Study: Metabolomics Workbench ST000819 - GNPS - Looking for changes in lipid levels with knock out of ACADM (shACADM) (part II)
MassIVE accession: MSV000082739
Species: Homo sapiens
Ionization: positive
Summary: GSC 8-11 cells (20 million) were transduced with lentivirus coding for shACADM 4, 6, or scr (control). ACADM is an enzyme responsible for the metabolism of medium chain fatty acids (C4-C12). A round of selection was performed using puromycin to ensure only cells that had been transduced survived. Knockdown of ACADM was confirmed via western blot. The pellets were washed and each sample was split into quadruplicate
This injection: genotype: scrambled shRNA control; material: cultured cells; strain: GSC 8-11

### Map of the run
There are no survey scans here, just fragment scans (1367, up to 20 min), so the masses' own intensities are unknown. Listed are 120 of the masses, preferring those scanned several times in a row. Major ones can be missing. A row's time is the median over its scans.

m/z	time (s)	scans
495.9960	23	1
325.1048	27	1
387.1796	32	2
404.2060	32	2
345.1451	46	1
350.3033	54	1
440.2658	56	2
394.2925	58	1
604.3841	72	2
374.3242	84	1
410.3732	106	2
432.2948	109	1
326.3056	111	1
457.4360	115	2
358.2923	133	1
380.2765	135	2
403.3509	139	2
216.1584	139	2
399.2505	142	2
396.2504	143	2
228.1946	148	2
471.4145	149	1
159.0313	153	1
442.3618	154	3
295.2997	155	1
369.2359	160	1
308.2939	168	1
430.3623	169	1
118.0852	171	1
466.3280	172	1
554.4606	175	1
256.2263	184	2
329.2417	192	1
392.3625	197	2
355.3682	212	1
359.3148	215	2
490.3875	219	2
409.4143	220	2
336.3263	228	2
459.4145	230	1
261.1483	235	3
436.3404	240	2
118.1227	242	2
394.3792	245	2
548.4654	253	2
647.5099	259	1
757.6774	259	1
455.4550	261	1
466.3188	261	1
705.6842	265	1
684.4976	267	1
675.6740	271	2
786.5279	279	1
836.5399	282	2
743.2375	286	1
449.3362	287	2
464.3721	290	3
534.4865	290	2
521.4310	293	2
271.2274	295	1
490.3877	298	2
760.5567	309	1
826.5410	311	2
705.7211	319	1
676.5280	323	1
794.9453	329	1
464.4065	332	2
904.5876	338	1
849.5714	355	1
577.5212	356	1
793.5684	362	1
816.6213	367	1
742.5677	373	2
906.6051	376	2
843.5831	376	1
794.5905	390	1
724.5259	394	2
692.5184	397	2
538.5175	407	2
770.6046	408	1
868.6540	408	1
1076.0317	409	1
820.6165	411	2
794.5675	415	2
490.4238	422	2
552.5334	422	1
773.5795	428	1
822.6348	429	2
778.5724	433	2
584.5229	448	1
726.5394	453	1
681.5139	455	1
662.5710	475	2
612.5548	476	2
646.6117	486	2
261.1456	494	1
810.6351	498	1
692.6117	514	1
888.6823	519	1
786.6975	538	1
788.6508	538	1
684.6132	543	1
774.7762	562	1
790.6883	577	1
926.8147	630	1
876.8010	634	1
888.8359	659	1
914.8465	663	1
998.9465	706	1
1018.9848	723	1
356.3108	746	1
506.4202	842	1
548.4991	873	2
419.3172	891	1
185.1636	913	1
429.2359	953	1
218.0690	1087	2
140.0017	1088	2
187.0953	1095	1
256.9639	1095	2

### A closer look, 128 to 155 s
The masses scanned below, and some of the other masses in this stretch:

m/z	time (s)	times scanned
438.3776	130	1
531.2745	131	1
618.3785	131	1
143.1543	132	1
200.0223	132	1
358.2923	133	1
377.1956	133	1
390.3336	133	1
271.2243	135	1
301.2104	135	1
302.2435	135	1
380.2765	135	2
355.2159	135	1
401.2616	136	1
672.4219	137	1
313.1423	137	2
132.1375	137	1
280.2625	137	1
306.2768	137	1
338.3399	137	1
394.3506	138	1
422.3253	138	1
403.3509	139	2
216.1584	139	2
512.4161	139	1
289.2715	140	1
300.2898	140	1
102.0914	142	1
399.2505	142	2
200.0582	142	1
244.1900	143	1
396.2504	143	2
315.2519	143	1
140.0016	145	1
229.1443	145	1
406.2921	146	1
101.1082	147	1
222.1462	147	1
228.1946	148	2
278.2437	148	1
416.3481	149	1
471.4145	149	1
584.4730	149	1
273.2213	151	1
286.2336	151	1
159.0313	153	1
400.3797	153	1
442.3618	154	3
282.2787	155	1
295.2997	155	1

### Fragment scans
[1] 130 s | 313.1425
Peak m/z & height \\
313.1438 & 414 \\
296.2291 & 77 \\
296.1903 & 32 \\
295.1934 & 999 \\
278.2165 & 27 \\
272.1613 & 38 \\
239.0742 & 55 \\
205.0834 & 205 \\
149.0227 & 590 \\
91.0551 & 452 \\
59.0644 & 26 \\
The ion is C19H21O4+. This scan alone may not settle the call.

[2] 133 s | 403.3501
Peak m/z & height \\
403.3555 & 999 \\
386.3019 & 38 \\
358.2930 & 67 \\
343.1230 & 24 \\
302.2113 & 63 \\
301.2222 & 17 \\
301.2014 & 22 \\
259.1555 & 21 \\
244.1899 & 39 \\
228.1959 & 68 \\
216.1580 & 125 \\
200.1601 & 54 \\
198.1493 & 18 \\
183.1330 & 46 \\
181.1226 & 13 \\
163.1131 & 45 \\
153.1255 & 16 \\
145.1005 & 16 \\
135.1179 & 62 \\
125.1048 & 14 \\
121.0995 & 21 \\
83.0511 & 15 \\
Mass differences fit C2H7N to 358.2930. Fragments with one fitting formula: 145.1005 C11H13+. Tentative formulas, best first: C22H47N2O4+, score 0.09. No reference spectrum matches.

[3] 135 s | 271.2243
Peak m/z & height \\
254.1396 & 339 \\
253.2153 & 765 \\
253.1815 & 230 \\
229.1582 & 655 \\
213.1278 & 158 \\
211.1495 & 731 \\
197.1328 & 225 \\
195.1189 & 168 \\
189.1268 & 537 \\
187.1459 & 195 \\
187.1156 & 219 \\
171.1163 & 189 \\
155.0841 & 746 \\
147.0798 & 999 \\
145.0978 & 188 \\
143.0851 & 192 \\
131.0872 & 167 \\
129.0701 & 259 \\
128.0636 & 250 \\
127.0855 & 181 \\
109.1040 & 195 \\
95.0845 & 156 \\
Tentative composition C16H31O3+. This scan alone may not settle the call.

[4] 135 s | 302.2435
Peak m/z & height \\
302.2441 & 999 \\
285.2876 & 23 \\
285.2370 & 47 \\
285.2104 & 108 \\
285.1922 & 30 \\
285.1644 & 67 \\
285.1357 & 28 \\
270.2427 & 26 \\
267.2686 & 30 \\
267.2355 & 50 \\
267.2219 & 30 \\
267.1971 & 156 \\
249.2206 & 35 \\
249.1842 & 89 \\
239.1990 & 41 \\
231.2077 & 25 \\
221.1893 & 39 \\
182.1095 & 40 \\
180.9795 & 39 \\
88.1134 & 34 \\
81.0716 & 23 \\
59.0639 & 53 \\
Tentative composition C18H33NNaO+. Another ion of the same compound would help confirm this.

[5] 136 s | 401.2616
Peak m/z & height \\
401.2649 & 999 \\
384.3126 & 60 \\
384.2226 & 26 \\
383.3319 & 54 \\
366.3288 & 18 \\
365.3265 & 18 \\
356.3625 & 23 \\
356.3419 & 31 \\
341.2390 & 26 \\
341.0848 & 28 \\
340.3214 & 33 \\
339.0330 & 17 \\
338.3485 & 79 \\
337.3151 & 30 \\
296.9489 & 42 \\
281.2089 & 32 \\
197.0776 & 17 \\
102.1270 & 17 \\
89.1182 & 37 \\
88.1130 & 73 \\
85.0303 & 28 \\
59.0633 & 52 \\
Fragments with one fitting formula: 102.1270 C6H16N+. Formula: undetermined. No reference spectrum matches.

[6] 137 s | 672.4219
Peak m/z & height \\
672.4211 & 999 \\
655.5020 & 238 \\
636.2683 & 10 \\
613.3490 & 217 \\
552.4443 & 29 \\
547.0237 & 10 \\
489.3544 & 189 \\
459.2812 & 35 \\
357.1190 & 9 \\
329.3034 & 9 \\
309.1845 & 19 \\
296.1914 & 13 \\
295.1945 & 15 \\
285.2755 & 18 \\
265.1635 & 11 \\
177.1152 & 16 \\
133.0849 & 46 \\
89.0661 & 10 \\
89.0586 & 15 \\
Tentative composition C33H64NNaO9P+. This scan alone may not settle the call.
Fragment ions:
265.1635: C12H25O6+
309.1845: C21H25O2+
613.3490: C30H55NaO9P+ (C3H9N lost)
672.4211: C33H64NNaO9P+ precursor

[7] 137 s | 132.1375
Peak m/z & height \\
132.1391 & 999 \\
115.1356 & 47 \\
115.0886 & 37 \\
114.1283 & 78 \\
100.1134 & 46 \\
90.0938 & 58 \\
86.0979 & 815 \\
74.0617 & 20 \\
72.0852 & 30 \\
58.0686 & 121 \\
Tentative composition C7H18NO+. This scan alone may not settle the call.

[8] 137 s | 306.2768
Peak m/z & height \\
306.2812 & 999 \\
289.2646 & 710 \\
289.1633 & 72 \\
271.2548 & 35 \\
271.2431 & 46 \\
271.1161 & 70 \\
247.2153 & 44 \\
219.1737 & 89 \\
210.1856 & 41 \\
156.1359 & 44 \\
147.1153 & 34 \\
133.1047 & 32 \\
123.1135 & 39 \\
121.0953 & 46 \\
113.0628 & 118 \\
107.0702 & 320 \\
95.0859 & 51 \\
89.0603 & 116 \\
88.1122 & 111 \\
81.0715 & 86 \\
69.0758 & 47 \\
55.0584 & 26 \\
Fragments with one fitting formula: 107.0702 C4H11O3+, 95.0859 C7H11+, 89.0603 C4H9O2+, 88.1122 C5H14N+. Possible markers: 89.0603 (polyethylene glycol unit). Formula: undetermined. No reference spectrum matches.

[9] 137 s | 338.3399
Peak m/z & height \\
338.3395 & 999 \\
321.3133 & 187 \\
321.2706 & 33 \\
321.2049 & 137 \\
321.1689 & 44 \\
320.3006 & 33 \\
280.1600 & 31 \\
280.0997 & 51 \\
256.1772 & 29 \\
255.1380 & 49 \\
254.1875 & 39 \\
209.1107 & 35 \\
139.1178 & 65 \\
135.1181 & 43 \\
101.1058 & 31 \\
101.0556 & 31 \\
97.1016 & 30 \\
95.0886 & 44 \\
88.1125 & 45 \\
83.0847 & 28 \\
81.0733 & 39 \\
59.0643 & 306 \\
Tentative composition C22H44NO+. This scan alone may not settle the call.

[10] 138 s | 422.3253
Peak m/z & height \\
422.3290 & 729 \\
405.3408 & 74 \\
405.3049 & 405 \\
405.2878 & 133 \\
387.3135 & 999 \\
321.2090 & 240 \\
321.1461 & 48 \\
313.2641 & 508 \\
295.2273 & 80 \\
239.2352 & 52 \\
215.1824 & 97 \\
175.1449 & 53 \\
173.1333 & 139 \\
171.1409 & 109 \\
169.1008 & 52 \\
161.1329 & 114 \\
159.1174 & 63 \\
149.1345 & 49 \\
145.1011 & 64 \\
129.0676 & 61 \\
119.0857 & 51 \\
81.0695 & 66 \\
Fragments with one fitting formula: 169.1008 C13H13+, 161.1329 C12H17+, 159.1174 C12H15+, 145.1011 C11H13+, 119.0857 C9H11+, 81.0695 C6H9+. Formula: undetermined. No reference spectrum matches.

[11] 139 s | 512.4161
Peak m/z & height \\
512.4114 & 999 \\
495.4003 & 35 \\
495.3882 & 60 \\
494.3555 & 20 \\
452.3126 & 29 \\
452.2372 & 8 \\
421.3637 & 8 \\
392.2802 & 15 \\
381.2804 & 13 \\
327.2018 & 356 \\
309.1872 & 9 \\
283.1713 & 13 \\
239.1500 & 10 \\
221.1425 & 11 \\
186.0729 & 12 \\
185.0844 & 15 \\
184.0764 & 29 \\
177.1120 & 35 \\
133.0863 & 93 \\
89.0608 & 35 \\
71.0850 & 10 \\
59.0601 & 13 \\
Mass differences fit NH3 to 495.3882. Fragments with one fitting formula: 133.0863 C6H13O3+. Possible markers: 133.0863 (polyethylene glycol unit). Formula: undetermined. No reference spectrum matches.

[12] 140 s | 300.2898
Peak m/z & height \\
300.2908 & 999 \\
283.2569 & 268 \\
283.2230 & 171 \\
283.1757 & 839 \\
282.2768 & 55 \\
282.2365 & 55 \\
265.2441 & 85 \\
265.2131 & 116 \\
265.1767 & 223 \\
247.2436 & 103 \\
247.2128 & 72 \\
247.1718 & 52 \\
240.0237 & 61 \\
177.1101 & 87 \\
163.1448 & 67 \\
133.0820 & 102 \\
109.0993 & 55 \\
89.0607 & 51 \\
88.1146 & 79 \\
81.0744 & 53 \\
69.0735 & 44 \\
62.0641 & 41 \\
Tentative composition C18H38NO2+. Some main peaks are unassigned, so the spectrum may be mixed.

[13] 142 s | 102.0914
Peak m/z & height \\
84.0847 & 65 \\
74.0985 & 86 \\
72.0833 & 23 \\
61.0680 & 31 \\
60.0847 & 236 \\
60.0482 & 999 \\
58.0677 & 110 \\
Tentative composition C5H12NO+. Some main peaks are unassigned, so the spectrum may be mixed.

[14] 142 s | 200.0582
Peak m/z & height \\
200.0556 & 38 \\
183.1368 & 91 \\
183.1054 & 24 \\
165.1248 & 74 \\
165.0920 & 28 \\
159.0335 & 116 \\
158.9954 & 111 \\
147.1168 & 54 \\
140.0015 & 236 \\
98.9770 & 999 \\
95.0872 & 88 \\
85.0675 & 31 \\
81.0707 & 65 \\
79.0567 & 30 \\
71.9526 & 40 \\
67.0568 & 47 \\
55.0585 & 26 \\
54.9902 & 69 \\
Probably not a sample metabolite as such: calcium adduct ion, CaC7H14NO3+.

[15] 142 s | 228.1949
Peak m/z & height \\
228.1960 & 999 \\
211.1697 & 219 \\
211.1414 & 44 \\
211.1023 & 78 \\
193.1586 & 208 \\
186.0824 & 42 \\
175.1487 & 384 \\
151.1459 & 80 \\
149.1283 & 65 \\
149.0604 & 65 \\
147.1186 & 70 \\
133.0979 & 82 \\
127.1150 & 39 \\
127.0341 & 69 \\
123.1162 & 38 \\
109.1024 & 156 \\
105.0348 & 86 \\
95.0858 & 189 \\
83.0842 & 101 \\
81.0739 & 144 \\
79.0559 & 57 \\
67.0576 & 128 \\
The ion is C13H26NO2+. This scan alone may not settle the call.

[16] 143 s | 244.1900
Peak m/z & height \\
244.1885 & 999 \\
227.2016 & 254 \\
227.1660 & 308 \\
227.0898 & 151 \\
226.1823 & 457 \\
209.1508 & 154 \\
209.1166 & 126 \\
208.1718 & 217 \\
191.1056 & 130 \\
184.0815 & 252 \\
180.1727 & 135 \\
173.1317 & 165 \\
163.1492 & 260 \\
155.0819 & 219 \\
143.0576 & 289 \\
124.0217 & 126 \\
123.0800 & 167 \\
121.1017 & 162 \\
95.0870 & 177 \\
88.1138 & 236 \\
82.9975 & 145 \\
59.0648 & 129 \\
Formula: undetermined. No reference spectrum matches.

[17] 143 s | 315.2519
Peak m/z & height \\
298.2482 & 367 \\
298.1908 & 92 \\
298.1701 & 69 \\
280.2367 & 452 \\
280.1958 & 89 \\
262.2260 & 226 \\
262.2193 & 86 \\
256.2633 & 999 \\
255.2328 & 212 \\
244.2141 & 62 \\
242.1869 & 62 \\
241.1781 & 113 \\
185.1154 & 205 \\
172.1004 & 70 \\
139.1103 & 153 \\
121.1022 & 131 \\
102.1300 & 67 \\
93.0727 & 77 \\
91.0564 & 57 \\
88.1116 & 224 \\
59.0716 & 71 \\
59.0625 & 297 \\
Likely formula C18H34O4 ([M+H]+, ion C18H35O4+).

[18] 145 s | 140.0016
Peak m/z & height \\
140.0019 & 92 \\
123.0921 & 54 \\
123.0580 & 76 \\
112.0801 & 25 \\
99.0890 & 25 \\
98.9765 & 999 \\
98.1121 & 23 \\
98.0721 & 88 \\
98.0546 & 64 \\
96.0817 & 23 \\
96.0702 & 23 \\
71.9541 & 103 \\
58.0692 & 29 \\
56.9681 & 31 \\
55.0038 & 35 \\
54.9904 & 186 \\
Likely inorganic or metal-containing ion.

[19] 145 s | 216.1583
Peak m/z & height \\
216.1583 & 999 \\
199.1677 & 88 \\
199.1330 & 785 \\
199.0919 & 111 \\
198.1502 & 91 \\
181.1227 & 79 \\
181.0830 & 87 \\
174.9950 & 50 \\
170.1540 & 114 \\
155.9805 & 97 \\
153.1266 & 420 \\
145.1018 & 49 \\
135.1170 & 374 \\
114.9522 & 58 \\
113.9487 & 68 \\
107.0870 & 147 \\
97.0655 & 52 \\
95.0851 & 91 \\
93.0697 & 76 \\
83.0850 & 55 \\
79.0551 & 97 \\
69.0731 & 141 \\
The ion is C11H22NO3+.
Fragment ions:
83.0850: C6H11+ (C5H11NO3 lost)
93.0697: C7H9+
95.0851: C7H11+ (C4H11NO3 lost)
97.0655: C6H9O+ (C5H13NO2 lost)
135.1170: C10H15+
145.1018: C11H13+
153.1266: C10H17O+ (CH5NO2 lost)
170.1540: C10H20NO+ (CH2O2 lost)
181.1227: C11H17O2+ (H2O + NH3 lost)
199.1330: C11H19O3+ (NH3 lost)
216.1583: C11H22NO3+ precursor

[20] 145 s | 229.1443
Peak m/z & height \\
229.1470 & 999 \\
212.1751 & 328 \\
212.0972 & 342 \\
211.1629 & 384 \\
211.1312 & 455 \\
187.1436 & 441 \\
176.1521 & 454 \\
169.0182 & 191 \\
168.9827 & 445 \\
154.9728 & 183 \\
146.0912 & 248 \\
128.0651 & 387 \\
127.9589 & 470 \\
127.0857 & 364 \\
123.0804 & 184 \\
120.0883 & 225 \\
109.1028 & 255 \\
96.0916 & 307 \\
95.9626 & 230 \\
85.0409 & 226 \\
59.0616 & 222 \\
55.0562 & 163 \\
Fragments with one fitting formula: 123.0804 C8H11O+. Formula: undetermined. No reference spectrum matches.

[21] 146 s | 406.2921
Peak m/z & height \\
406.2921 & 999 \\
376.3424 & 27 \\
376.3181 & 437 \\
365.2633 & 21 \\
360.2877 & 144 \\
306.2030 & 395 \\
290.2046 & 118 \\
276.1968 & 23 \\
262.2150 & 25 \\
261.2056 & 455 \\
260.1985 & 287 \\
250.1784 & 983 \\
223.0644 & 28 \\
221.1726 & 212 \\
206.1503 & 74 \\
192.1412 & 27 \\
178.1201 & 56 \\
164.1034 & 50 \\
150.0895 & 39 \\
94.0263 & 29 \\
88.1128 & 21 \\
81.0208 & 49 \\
Tentative composition C22H41NNaO4+.
Fragment ions:
164.1034: C8H15NNaO+
178.1201: C9H17NNaO+
206.1503: C11H21NNaO+
260.1985: C15H27NNaO+ (C7H14O3 lost)
261.2056: C14H29O4+ (C8H12NNa lost)
306.2030: C16H29NNaO3+ (C6H12O lost)
360.2877: C21H39NNaO2+ (CH2O2 lost)
406.2921: C22H41NNaO4+ precursor

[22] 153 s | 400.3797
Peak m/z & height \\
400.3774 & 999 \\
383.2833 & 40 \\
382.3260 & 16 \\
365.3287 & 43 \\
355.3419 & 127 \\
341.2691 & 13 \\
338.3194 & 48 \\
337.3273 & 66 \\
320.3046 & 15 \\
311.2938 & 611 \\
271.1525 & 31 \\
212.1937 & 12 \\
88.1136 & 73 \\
Tentative formulas, best first: C24H50NO3+, score 0.17. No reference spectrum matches.

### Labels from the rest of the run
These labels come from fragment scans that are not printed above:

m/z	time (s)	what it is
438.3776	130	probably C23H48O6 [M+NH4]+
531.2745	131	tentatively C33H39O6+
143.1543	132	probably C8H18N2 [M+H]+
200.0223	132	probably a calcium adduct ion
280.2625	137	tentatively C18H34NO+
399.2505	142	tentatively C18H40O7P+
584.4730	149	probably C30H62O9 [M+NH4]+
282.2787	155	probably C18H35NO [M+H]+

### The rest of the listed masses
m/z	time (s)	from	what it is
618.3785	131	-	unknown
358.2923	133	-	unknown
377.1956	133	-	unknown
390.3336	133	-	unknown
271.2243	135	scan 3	tentatively C16H31O3+
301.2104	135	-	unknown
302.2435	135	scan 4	tentatively C18H33NNaO+
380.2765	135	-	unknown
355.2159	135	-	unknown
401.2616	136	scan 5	unknown
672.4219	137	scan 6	tentatively C33H64NNaO9P+
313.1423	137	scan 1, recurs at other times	probably C19H21O4+ (perhaps background, or a peak's tail)
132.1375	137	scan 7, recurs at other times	tentatively C7H18NO+ (perhaps background, or a peak's tail)
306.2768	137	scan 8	unknown
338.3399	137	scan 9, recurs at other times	tentatively C22H44NO+ (perhaps background, or a peak's tail)
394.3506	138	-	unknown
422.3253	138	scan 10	unknown
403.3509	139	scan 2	unknown
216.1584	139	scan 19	C11H22NO3+
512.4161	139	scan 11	unknown
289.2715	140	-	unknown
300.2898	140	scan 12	tentatively C18H38NO2+ (the spectrum may be mixed)
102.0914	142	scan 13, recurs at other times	tentatively C5H12NO+ (the spectrum may be mixed) (perhaps background, or a peak's tail)
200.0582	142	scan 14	probably a calcium adduct ion
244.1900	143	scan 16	unknown
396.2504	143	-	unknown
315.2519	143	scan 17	probably C18H34O4 [M+H]+
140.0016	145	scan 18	probably an inorganic or metal-containing ion
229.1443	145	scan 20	unknown
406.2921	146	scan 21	tentatively C22H41NNaO4+
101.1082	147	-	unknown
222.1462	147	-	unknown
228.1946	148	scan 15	probably C13H26NO2+
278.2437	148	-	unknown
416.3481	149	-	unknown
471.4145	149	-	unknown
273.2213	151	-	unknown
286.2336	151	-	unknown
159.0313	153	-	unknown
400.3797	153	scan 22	unknown
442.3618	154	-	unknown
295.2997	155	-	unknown